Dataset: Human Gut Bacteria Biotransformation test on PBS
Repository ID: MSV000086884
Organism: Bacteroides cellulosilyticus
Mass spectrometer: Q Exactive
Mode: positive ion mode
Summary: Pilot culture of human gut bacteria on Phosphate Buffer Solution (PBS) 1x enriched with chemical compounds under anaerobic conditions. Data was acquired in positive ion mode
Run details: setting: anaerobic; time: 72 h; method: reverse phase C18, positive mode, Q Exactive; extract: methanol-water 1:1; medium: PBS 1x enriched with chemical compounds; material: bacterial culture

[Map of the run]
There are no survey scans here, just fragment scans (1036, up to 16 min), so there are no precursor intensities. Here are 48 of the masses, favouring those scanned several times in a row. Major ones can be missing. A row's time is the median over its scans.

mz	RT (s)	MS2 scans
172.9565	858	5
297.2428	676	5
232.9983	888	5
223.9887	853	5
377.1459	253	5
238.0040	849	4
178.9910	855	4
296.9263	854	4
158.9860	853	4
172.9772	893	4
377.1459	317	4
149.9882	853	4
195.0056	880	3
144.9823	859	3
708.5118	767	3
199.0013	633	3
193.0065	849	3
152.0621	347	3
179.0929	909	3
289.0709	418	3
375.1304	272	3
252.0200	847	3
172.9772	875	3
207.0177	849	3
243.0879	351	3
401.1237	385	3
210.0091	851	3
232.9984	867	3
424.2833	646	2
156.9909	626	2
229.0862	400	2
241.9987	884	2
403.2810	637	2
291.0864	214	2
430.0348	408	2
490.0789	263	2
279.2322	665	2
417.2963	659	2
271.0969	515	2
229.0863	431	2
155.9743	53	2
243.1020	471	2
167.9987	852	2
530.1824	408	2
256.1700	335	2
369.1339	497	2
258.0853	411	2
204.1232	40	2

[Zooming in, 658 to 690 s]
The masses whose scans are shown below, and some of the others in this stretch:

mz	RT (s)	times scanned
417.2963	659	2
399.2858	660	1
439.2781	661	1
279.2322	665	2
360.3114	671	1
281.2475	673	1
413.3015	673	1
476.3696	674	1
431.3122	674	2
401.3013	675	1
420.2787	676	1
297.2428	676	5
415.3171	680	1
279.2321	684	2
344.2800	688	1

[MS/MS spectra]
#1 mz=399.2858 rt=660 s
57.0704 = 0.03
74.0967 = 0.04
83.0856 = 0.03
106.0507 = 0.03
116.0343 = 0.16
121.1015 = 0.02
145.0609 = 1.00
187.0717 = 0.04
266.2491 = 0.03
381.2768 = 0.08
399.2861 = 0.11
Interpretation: Composition C21H39N2O5+; not identified further. Confidence 0.92. Likely class: Carboxylic acids and derivatives.
Fragment ions:
  m/z 74.0967 C4H12N+
  m/z 116.0343 C4H6NO3+
  m/z 145.0609 C5H9N2O3+
  m/z 399.2861 C21H39N2O5+ precursor

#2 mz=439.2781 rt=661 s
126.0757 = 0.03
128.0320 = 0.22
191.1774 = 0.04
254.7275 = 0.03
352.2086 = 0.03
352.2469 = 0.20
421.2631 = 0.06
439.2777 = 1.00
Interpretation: Likely formula C21H40N2O6 ([M+Na]+, ion C21H40N2NaO6+). Confidence 0.96. Likely class: Carboxylic acids and derivatives.
Candidates for C21H40N2O6 [M+Na]+, with the chance of each:
  0.07 CCCCCCCCCCCCCC(O)CC(=O)NCC(=O)NC(CO)C(=O)O (in silico)
  0.05 CC(C)CCCCCCCCCCC(O)CC(=O)NCC(=O)NC(CO)C(=O)O (in silico)
  0.88 other
Fragment ions:
  m/z 128.0320 C3H7NNaO3+
  m/z 352.2086 C17H31NNaO5+ (loss of C4H9NO)
  m/z 352.2469 C18H35NNaO4+ (loss of C3H5NO2)
  m/z 439.2777 C21H40N2NaO6+ precursor

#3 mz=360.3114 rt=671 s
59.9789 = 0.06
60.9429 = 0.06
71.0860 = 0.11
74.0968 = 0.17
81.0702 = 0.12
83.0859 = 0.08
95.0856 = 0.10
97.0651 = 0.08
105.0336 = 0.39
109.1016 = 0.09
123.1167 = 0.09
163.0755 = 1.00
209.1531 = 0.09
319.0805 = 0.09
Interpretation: Formula only (level 4): ion C20H42NO4+; adduct uncertain.
Fragment ions:
  m/z 71.0860 C5H11+
  m/z 81.0702 C6H9+
  m/z 83.0859 C6H11+
  m/z 95.0856 C7H11+
  m/z 97.0651 C6H9O+
  m/z 105.0336 C7H5O+
  m/z 109.1016 C8H13+
  m/z 123.1167 C9H15+

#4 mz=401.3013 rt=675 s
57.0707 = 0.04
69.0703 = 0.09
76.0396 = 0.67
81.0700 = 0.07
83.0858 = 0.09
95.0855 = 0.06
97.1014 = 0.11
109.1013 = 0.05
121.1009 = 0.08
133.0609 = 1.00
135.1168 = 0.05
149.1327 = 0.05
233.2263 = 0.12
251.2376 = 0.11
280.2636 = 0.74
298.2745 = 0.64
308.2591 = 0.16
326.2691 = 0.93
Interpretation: Likely formula C21H40N2O5 ([M+H]+, ion C21H41N2O5+). Confidence 1.00.
Candidates for C21H40N2O5 [M+H]+, with the chance of each:
  0.11 CCCCCCCCCCCCCCC(O)CC(=O)NCC(=O)NCC(=O)O (in silico)
  0.89 other
Fragment ions:
  m/z 57.0707 C4H9+
  m/z 69.0703 C5H9+
  m/z 76.0396 C2H6NO2+
  m/z 81.0700 C6H9+
  m/z 83.0858 C6H11+
  m/z 95.0855 C7H11+
  m/z 97.1014 C7H13+
  m/z 109.1013 C8H13+
  m/z 121.1009 C9H13+
  m/z 133.0609 C4H9N2O3+
  m/z 135.1168 C10H15+
  m/z 149.1327 C11H17+
  m/z 233.2263 C17H29+
  m/z 251.2376 C17H31O+
  m/z 280.2636 C18H34NO+
  m/z 298.2745 C18H36NO2+
  m/z 308.2591 C19H34NO2+ (loss of C2H7NO3)
  m/z 326.2691 C19H36NO3+ (loss of C2H5NO2)

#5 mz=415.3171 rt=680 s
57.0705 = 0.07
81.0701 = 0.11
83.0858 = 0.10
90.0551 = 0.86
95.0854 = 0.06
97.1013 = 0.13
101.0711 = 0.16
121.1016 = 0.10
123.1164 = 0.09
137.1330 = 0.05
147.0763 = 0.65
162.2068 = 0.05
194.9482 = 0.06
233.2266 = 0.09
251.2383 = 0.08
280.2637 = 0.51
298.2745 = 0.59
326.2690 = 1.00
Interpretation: Likely formula C22H42N2O5 ([M+H]+, ion C22H43N2O5+). Confidence 0.98. Likely class: Carboxylic acids and derivatives.
Fragment ions:
  m/z 57.0705 C4H9+
  m/z 81.0701 C6H9+
  m/z 83.0858 C6H11+
  m/z 90.0551 C3H8NO2+
  m/z 95.0854 C7H11+
  m/z 97.1013 C7H13+
  m/z 101.0711 C4H9N2O+
  m/z 121.1016 C9H13+
  m/z 123.1164 C9H15+
  m/z 137.1330 C10H17+
  m/z 147.0763 C5H11N2O3+
  m/z 233.2266 C17H29+
  m/z 280.2637 C18H34NO+
  m/z 298.2745 C18H36NO2+
  m/z 326.2690 C19H36NO3+ (loss of C3H7NO2)

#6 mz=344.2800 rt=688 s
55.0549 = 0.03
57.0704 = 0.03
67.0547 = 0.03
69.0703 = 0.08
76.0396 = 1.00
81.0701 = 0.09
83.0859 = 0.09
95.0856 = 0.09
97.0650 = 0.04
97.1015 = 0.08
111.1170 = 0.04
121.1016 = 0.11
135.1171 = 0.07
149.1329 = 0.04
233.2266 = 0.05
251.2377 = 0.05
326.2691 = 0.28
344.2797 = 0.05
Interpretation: Composition C19H38NO4+; not identified further. Confidence 1.00.
Fragment ions:
  m/z 69.0703 C5H9+
  m/z 76.0396 C2H6NO2+
  m/z 81.0701 C6H9+
  m/z 83.0859 C6H11+
  m/z 95.0856 C7H11+
  m/z 97.1015 C7H13+
  m/z 111.1170 C8H15+
  m/z 121.1016 C9H13+
  m/z 135.1171 C10H15+
  m/z 149.1329 C11H17+
  m/z 233.2266 C17H29+
  m/z 251.2377 C17H31O+ (loss of C2H7NO3)
  m/z 326.2691 C19H36NO3+ (loss of H2O)
  m/z 344.2797 C19H38NO4+ precursor

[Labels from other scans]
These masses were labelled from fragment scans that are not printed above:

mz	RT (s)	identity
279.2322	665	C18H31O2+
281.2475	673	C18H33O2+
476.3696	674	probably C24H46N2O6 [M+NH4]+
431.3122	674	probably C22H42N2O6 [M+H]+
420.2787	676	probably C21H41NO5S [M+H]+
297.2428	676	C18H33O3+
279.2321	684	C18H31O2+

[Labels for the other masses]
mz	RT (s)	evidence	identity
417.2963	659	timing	probably [M+H]+ of the molecule that gives 439.2781 (C21H40N2O6)
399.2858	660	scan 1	C21H39N2O5+
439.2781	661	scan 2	probably C21H40N2O6 [M+Na]+
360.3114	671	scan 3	C20H42NO4+
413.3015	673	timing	probably [M+H-H2O]+ of the molecule that gives 431.3122 (C22H42N2O6)
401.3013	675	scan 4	probably C21H40N2O5 [M+H]+
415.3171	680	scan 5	probably C22H42N2O5 [M+H]+
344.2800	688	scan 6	C19H38NO4+

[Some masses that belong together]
- At 661 s, 2 masses probably come from one molecule, C21H40N2O6: 439.2781 [M+Na]+ and 417.2963 [M+H]+.
- At 674 s, 2 masses probably come from one molecule, C22H42N2O6: 431.3122 [M+H]+ and 413.3015 [M+H-H2O]+.